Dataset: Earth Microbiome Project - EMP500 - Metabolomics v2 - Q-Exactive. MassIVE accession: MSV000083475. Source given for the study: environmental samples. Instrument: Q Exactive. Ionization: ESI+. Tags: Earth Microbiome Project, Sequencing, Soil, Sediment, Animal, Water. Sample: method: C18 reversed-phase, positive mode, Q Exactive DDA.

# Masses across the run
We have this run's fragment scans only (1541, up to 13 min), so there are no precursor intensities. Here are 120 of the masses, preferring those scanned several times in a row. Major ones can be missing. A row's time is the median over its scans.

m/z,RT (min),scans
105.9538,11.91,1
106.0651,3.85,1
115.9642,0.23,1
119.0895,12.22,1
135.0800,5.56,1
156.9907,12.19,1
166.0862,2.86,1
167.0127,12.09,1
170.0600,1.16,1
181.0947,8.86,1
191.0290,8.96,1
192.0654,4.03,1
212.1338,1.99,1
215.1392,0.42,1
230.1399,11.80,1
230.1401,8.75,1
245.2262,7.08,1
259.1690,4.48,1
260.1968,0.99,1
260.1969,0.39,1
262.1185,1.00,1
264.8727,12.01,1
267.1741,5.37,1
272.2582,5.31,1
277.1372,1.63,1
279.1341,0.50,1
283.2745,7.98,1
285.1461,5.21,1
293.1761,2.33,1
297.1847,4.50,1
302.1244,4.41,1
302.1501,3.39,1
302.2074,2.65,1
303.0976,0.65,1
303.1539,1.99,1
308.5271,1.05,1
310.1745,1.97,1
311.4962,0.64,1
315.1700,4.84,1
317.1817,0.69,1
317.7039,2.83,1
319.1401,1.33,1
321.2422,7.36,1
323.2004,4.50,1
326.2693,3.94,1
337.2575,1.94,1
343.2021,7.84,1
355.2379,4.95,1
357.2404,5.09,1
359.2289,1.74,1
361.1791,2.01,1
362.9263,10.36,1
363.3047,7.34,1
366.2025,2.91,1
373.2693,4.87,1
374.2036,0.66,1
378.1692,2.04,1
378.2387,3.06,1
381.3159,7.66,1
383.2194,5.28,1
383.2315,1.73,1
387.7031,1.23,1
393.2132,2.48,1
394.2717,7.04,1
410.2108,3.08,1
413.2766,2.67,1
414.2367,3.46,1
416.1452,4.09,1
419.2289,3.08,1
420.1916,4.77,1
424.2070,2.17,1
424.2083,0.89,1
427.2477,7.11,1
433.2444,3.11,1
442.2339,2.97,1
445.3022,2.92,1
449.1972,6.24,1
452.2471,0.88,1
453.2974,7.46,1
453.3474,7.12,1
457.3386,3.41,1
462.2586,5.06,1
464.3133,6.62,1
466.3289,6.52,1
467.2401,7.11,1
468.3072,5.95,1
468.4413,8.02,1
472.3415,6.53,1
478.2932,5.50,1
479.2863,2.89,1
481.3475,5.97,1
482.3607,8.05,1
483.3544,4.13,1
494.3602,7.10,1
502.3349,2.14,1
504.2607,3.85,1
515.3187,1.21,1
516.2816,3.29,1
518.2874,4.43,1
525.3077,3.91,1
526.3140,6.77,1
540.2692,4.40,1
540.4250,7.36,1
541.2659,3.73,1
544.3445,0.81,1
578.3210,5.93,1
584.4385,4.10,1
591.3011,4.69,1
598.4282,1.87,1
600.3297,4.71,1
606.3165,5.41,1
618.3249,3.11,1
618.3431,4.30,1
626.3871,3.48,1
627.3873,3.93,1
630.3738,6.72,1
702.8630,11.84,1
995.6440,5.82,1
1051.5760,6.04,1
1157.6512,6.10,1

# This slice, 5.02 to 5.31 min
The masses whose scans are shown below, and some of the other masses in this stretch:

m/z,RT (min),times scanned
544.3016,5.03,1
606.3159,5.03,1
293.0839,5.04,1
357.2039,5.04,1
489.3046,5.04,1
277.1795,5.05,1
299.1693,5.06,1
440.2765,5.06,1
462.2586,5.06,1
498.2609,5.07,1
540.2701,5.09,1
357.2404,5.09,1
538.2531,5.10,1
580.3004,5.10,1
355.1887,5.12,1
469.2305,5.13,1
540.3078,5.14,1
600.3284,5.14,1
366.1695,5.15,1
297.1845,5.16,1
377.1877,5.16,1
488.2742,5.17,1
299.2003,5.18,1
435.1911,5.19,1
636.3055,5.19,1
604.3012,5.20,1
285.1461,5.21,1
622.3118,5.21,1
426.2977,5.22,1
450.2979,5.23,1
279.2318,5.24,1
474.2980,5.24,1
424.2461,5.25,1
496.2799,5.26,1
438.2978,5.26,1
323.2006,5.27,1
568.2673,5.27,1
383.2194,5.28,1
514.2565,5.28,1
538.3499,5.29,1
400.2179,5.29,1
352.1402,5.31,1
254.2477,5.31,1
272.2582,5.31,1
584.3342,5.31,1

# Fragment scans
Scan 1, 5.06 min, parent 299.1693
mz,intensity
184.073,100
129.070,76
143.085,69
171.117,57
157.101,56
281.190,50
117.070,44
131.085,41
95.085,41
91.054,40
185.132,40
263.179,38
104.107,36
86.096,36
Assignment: Low-mass fragments fit 104.107 C5H14NO+, 95.085 C7H11+, 91.054 C7H7+, 86.096 C5H12N+. Often a marker: 104.107 (choline), 91.054 (benzyl or tropylium); isomers are possible. No confident formula. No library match.

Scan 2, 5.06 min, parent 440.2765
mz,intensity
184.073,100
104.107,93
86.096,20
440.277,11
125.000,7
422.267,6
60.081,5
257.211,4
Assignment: LPC 12:0, C20H42NO7P, [M+H]+; lysophosphatidylcholine by its class-specific fragments.
Assigned peaks:
  60.081 C3H10N+
  86.096 C5H12N+
  104.107 C5H14NO+
  125.000 C2H6O4P+
  184.073 C5H15NO4P+
  257.211 C15H29O3+
  422.267 C20H41NO6P+
  440.277 C20H43NO7P+ precursor

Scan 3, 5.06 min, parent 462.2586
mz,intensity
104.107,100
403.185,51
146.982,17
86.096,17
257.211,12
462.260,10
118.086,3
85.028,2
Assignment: Elutes with scan 2, and the two masses fit one molecule, C20H42NO7P, as [M+H]+ there and [M+Na]+ here. Probably LPC 12:0, C20H42NO7P, as [M+Na]+. (p = 0.74).
Assigned peaks:
  86.096 C5H12N+
  104.107 C5H14NO+
  146.982 C2H5NaO4P+
  257.211 C15H29O3+
  403.185 C17H33NaO7P+
  462.260 C20H42NNaO7P+ precursor

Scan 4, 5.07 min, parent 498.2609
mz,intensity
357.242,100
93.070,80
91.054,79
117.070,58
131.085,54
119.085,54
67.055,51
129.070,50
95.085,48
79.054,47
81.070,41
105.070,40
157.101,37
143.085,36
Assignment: [M+H]+ of LPE 20:6, C25H40NO7P (rule-based lipid annotation). The chain is known only by its carbons and double bonds.
Assigned peaks:
  67.055 C5H7+
  79.054 C6H7+
  81.070 C6H9+
  91.054 C7H7+
  93.070 C7H9+
  95.085 C7H11+
  105.070 C8H9+
  117.070 C9H9+
  119.085 C9H11+
  129.070 C10H9+
  131.085 C10H11+
  143.085 C11H11+
  157.101 C12H13+
  357.242 C23H33O3+

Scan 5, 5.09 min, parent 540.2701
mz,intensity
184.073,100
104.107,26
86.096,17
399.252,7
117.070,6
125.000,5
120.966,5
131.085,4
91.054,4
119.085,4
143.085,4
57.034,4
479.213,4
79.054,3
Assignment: Low-mass fragments fit 117.070 C9H9+, 104.107 C5H14NO+, 86.096 C5H12N+. Often a marker: 104.107 (choline); isomers are possible. Ranked ion formulas (unconfirmed): C26H44ClNNaO7+, score 0.09. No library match.

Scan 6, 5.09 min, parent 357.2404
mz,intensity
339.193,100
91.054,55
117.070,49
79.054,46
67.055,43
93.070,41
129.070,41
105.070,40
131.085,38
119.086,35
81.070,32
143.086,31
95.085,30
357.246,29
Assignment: Best ion formula, uncertain: C21H34NaO3+. (p = 0.66).
Assigned peaks:
  67.055 C5H7+
  79.054 C6H7+
  81.070 C6H9+
  91.054 C7H7+
  93.070 C7H9+
  95.085 C7H11+
  105.070 C8H9+
  117.070 C9H9+
  119.086 C9H11+
  129.070 C10H9+
  131.085 C10H11+
  143.086 C11H11+

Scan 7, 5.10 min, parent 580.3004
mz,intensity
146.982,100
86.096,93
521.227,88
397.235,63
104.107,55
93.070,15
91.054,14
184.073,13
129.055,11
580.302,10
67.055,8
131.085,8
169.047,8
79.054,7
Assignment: A weak lead: LPC 20:5;O, C28H48NO8P, [M+Na]+. (p = 0.80).
Assigned peaks:
  67.055 C5H7+
  79.054 C6H7+
  86.096 C5H12N+
  91.054 C7H7+
  93.070 C7H9+
  104.107 C5H14NO+
  129.055 C6H9O3+
  131.085 C10H11+
  146.982 C2H5NaO4P+
  169.047 C6H10NaO4+
  521.227 C25H39NaO8P+
  580.302 C28H48NNaO8P+ precursor

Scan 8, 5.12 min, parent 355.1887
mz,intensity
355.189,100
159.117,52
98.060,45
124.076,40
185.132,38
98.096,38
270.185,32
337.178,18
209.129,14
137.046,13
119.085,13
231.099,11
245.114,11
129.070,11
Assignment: Likely formula C20H28O4 ([M+Na]+, ion C20H28NaO4+). A better scan would help confirm this. (p = 0.84).
Assigned peaks:
  119.085 C9H11+
  129.070 C10H9+
  159.117 C12H15+
  185.132 C14H17+
  231.099 C12H16NaO3+
  245.114 C13H18NaO3+
  337.178 C20H26NaO3+
  355.189 C20H28NaO4+ precursor

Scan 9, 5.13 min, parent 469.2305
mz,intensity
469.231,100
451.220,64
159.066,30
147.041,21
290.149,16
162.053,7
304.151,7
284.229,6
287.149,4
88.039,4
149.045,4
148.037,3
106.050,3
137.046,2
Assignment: Precursor loses H2O to 451.220. Ranked ion formulas (unconfirmed): C24H34N2NaO6+, score 0.55. The first would be C24H34N2O6 as [M+Na]+. Assuming C24H34N2NaO6+: assigned product ions: 451.220 C24H32N2NaO5+, 304.151 C15H23NNaO4+, 287.149 C14H23O6+, 162.053 C7H9NNaO2+, 159.066 C7H11O4+, 148.037 C6H7NNaO2+, 147.041 C7H8NaO2+, 88.039 C3H6NO2+. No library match.

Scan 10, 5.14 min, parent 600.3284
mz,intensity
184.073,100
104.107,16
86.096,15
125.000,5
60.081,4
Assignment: Likely formula C30H50NO9P ([M+H]+, ion C30H51NO9P+). (p = 0.72).
Assigned peaks:
  60.081 C3H10N+
  86.096 C5H12N+
  104.107 C5H14NO+
  125.000 C2H6O4P+
  184.073 C5H15NO4P+

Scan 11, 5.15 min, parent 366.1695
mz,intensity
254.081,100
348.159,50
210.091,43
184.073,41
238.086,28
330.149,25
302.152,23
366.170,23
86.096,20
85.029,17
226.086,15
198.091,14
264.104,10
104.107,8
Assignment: Precursor loses H2O to 348.159, 2 H2O to 330.149, CH2O2 + H2O to 302.152. Ranked ion formulas (unconfirmed): C22H24NO4+, score 0.90; C14H28N3O6S+, score 0.10. The first would be C22H23NO4 as [M+H]+. Assuming C22H24NO4+: fragment formulas: 348.159 C22H22NO3+, 330.149 C22H20NO2+, 254.081 C15H12NO3+, 238.086 C15H12NO2+, 226.086 C14H12NO2+, 210.091 C14H12NO+, 198.091 C13H12NO+, 104.107 C5H14NO+, 86.096 C5H12N+, 85.029 C4H5O2+. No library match.

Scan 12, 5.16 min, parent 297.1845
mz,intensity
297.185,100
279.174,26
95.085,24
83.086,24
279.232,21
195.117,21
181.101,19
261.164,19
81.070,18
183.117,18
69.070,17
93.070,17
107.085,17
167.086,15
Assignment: Ion formula C20H25O2+; adduct and structure open. (p = 0.99).
Assigned peaks:
  69.070 C5H9+
  81.070 C6H9+
  83.086 C6H11+
  93.070 C7H9+
  95.085 C7H11+
  107.085 C8H11+
  167.086 C13H11+
  181.101 C14H13+
  183.117 C14H15+
  195.117 C15H15+
  261.164 C20H21+
  279.174 C20H23O+
  297.185 C20H25O2+ precursor

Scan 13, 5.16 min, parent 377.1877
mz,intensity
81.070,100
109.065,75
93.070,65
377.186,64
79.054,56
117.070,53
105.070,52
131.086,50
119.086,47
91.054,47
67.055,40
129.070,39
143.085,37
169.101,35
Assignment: Best ion formula, uncertain: C23H30KO2+. This ion alone may not settle the call. (p = 0.57).
Assigned peaks:
  67.055 C5H7+
  79.054 C6H7+
  81.070 C6H9+
  91.054 C7H7+
  93.070 C7H9+
  105.070 C8H9+
  109.065 C7H9O+
  117.070 C9H9+
  119.086 C9H11+
  129.070 C10H9+
  131.086 C10H11+
  143.085 C11H11+
  169.101 C13H13+
  377.186 C23H30KO2+ precursor

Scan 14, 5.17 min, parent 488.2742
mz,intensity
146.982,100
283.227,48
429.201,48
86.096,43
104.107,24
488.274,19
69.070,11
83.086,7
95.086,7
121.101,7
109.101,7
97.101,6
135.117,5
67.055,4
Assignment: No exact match. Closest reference: LPC 16:0 ([M+Na]+ 518.3217), shifted by -30.0470 (-C2H6). Likely C22H44NO7P, observed as [M+Na]+. The formula is firmer than the structure.
Assigned peaks:
  67.055 C5H7+
  69.070 C5H9+
  83.086 C6H11+
  86.096 C5H12N+
  95.086 C7H11+
  97.101 C7H13+
  104.107 C5H14NO+
  109.101 C8H13+
  121.101 C9H13+
  135.117 C10H15+
  146.982 C2H5NaO4P+
  283.227 C17H31O3+
  429.201 C19H35NaO7P+
  488.274 C22H44NNaO7P+ precursor

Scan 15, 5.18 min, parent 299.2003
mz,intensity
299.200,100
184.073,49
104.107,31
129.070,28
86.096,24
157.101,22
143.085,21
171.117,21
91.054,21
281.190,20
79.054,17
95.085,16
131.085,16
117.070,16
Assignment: Precursor loses H2O to 281.190. Low-mass fragments fit 171.117 C13H15+, 157.101 C12H13+, 143.085 C11H11+, 131.085 C10H11+, 129.070 C10H9+, 117.070 C9H9+, 104.107 C5H14NO+, 95.085 C7H11+, 91.054 C7H7+, 86.096 C5H12N+, 79.054 C6H7+. Often a marker: 104.107 (choline), 91.054 (benzyl or tropylium); isomers are possible. No confident formula. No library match.

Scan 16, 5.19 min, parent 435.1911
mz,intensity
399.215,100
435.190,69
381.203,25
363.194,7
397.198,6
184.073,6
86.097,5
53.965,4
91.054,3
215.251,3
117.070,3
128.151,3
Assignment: Likely formula C22H33ClO5 ([M+Na]+, ion C22H33ClNaO5+). A better scan would help confirm this. (p = 0.81).
Assigned peaks:
  399.215 C22H32NaO5+
  435.190 C22H33ClNaO5+ precursor

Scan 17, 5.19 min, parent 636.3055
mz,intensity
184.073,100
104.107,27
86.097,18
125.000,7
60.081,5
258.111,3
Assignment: Low-mass fragments fit 104.107 C5H14NO+, 86.097 C5H12N+. Often a marker: 104.107 (choline); isomers are possible. No confident formula. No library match.

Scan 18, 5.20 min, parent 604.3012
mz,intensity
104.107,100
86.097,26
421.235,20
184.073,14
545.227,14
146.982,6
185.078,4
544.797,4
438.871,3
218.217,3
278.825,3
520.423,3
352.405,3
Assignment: Best ion formula, uncertain: C30H48NNaO8P+. This ion alone may not settle the call. (p = 0.87).
Assigned peaks:
  86.097 C5H12N+
  104.107 C5H14NO+
  146.982 C2H5NaO4P+
  545.227 C27H39NaO8P+

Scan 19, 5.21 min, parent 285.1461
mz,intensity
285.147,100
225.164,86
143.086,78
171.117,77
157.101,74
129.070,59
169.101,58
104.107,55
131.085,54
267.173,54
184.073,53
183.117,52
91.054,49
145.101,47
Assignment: Low-mass fragments fit 171.117 C13H15+, 157.101 C12H13+, 145.101 C11H13+, 143.086 C11H11+, 131.085 C10H11+, 129.070 C10H9+, 104.107 C5H14NO+, 91.054 C7H7+. Often a marker: 104.107 (choline), 91.054 (benzyl or tropylium); isomers are possible. No confident formula. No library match.

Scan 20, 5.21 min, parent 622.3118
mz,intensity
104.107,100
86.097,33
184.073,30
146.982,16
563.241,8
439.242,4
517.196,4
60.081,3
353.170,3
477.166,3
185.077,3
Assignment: Comes out with scan 10, and together they fit one molecule, C30H50NO9P, as [M+H]+ there and [M+Na]+ here. A weak lead: PC 22:5;O, C30H50NO9P, [M+Na]+. (p = 0.53).
Assigned peaks:
  86.097 C5H12N+
  104.107 C5H14NO+
  146.982 C2H5NaO4P+

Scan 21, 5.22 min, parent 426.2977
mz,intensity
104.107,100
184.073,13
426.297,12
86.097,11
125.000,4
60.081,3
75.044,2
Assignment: A weak lead: LPC O-12:0, C20H44NO6P, [M+H]+. (p = 0.64).
Assigned peaks:
  86.097 C5H12N+
  104.107 C5H14NO+
  125.000 C2H6O4P+
  184.073 C5H15NO4P+
  426.297 C20H45NO6P+ precursor

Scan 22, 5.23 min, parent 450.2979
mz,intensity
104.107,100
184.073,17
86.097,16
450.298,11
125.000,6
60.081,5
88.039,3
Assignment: A weak lead: LPC O-14:2, C22H44NO6P, [M+H]+. (p = 0.79).
Assigned peaks:
  60.081 C3H10N+
  86.097 C5H12N+
  104.107 C5H14NO+
  125.000 C2H6O4P+
  184.073 C5H15NO4P+
  450.298 C22H45NO6P+ precursor

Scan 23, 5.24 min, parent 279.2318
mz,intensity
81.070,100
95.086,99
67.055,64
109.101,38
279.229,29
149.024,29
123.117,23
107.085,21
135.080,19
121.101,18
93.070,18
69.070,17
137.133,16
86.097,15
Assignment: Low-mass fragments fit 137.133 C10H17+, 135.080 C9H11O+, 123.117 C9H15+, 121.101 C9H13+, 109.101 C8H13+, 107.085 C8H11+, 95.086 C7H11+, 93.070 C7H9+, 86.097 C5H12N+, 81.070 C6H9+, 69.070 C5H9+, 67.055 C5H7+. No confident formula. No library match.

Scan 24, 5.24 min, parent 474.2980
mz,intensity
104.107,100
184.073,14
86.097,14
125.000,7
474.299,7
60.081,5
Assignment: Best ion formula, uncertain: C24H45NO6P+. (p = 0.74).
Assigned peaks:
  60.081 C3H10N+
  86.097 C5H12N+
  104.107 C5H14NO+
  125.000 C2H6O4P+
  184.073 C5H15NO4P+
  474.299 C24H45NO6P+ precursor

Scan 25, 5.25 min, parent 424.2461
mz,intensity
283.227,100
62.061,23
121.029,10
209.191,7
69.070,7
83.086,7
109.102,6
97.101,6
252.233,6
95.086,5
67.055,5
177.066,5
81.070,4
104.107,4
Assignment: Level 3: LPE 14:1 | C19H38NO7P | [M+H]+.
Assigned peaks:
  62.061 C2H8NO+
  67.055 C5H7+
  69.070 C5H9+
  81.070 C6H9+
  83.086 C6H11+
  95.086 C7H11+
  97.101 C7H13+
  109.102 C8H13+
  121.029 C7H5O2+
  209.191 C14H25O+
  283.227 C17H31O3+

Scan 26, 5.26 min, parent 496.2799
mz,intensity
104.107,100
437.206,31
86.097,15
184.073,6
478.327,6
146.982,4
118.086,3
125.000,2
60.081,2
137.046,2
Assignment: A weak lead: LPC O-16:4, C24H44NO6P, [M+Na]+. (p = 0.65).
Assigned peaks:
  86.097 C5H12N+
  104.107 C5H14NO+
  437.206 C21H35NaO6P+

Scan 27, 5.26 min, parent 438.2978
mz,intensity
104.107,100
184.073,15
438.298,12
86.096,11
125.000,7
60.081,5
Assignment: A weak lead: LPC O-13:1, C21H44NO6P, [M+H]+. (p = 0.54).
Assigned peaks:
  60.081 C3H10N+
  86.096 C5H12N+
  104.107 C5H14NO+
  125.000 C2H6O4P+
  184.073 C5H15NO4P+
  438.298 C21H45NO6P+ precursor

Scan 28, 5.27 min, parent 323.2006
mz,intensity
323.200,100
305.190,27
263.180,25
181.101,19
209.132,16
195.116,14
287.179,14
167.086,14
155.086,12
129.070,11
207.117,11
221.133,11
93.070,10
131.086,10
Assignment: Ion formula C22H27O2+; adduct and structure open. (p = 1.00).
Assigned peaks:
  93.070 C7H9+
  129.070 C10H9+
  131.086 C10H11+
  155.086 C12H11+
  167.086 C13H11+
  181.101 C14H13+
  195.116 C15H15+
  207.117 C16H15+
  209.132 C16H17+
  221.133 C17H17+
  263.180 C20H23+
  287.179 C22H23+
  305.190 C22H25O+
  323.200 C22H27O2+ precursor

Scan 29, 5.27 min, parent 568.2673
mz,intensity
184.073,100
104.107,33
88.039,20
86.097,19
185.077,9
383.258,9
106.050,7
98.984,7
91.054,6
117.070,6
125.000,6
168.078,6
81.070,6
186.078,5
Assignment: Low-mass fragments fit 117.070 C9H9+, 106.050 C3H8NO3+, 104.107 C5H14NO+, 91.054 C7H7+, 88.039 C3H6NO2+, 86.097 C5H12N+, 81.070 C6H9+. Often a marker: 104.107 (choline); isomers are possible. No confident formula. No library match.

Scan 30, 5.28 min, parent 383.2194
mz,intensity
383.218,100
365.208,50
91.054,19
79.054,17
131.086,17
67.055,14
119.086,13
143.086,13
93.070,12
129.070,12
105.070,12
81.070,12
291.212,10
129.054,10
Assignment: Likely formula C22H32O4 ([M+Na]+, ion C22H32NaO4+). (p = 0.74).
Chance of each structure for C22H32O4 [M+Na]+:
  0.35 Iloprost, CC#CCC(C)C(O)C=CC1C(O)CC2CC(=CCCCC(=O)O)CC21
  0.65 something else
Assigned peaks:
  67.055 C5H7+
  79.054 C6H7+
  81.070 C6H9+
  91.054 C7H7+
  93.070 C7H9+
  105.070 C8H9+
  119.086 C9H11+
  129.054 C6H9O3+
  129.070 C10H9+
  131.086 C10H11+
  143.086 C11H11+
  365.208 C22H30NaO3+
  383.218 C22H32NaO4+ precursor

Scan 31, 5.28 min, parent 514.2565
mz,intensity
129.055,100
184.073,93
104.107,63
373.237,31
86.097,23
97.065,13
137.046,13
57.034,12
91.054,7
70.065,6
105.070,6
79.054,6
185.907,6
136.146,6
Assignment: Precursor loses C2H8NO4P to 373.237. Ranked ion formulas (unconfirmed): C25H41NO8P+, score 0.71. The first would be C25H40NO8P as [M+H]+. Assuming C25H41NO8P+: fragments: 373.237 C23H33O4+, 184.073 C5H15NO4P+, 129.055 C6H9O3+, 105.070 C8H9+, 104.107 C5H14NO+, 97.065 C6H9O+, 91.054 C7H7+, 86.097 C5H12N+, 79.054 C6H7+, 70.065 C4H8N+, 57.034 C3H5O+. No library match.

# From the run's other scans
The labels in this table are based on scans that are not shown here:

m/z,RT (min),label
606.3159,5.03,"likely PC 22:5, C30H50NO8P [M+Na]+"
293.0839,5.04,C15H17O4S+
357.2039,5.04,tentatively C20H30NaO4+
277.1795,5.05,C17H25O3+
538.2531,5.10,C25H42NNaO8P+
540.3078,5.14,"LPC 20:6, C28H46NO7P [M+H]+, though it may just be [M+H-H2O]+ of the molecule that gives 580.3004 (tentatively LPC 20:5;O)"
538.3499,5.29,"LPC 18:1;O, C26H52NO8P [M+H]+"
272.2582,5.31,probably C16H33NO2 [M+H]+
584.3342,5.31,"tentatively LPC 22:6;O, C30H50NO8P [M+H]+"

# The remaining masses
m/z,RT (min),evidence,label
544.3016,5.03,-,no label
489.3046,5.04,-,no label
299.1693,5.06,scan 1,no label
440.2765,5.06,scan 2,"LPC 12:0, C20H42NO7P [M+H]+"
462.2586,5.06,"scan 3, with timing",probably [M+Na]+ of the molecule that gives 440.2765 (LPC 12:0)
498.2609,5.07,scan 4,"LPE 20:6, C25H40NO7P [M+H]+"
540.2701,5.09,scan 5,no label
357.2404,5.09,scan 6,tentatively C21H34NaO3+
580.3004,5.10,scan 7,"tentatively LPC 20:5;O, C28H48NO8P [M+Na]+"
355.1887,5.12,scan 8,probably C20H28O4 [M+Na]+
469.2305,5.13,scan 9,no label
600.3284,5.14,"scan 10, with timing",probably [M+H]+ of the molecule that gives 622.3118 (tentatively PC 22:5;O)
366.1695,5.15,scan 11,no label
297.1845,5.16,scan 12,C20H25O2+
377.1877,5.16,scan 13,tentatively C23H30KO2+
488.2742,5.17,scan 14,probably C22H44NO7P [M+Na]+
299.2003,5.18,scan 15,no label
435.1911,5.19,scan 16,probably C22H33ClO5 [M+Na]+
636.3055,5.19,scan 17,no label
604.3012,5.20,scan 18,tentatively C30H48NNaO8P+
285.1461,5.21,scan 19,no label
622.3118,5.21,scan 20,"tentatively PC 22:5;O, C30H50NO9P [M+Na]+"
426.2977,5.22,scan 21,"tentatively LPC O-12:0, C20H44NO6P [M+H]+, often an added standard"
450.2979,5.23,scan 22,"tentatively LPC O-14:2, C22H44NO6P [M+H]+"
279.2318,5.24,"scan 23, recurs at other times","no label (perhaps background, or a peak's tail)"
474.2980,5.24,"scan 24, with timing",probably [M+H]+ of the molecule that gives 496.2799 (tentatively LPC O-16:4)
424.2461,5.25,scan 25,"LPE 14:1, C19H38NO7P [M+H]+"
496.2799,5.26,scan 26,"tentatively LPC O-16:4, C24H44NO6P [M+Na]+"
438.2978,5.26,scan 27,"tentatively LPC O-13:1, C21H44NO6P [M+H]+"
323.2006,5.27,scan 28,C22H27O2+
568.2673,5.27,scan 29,no label
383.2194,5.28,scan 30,probably C22H32O4 [M+Na]+
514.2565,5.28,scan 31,no label
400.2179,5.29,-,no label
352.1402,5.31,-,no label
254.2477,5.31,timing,probably [M+H-H2O]+ of the molecule that gives 272.2582 (C16H33NO2)

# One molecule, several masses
- At 5.06 min, 2 masses probably come from one molecule, LPC 12:0 (C20H42NO7P): 440.2765 [M+H]+ and 462.2586 [M+Na]+.
- At 5.21 min, 2 masses probably come from one molecule, tentatively PC 22:5;O (C30H50NO9P): 622.3118 [M+Na]+ and 600.3284 [M+H]+.
- At 5.26 min, 2 masses probably come from one molecule, tentatively LPC O-16:4 (C24H44NO6P): 496.2799 [M+Na]+ and 474.2980 [M+H]+.
- At 5.31 min, 2 masses probably come from one molecule, C16H33NO2: 272.2582 [M+H]+ and 254.2477 [M+H-H2O]+.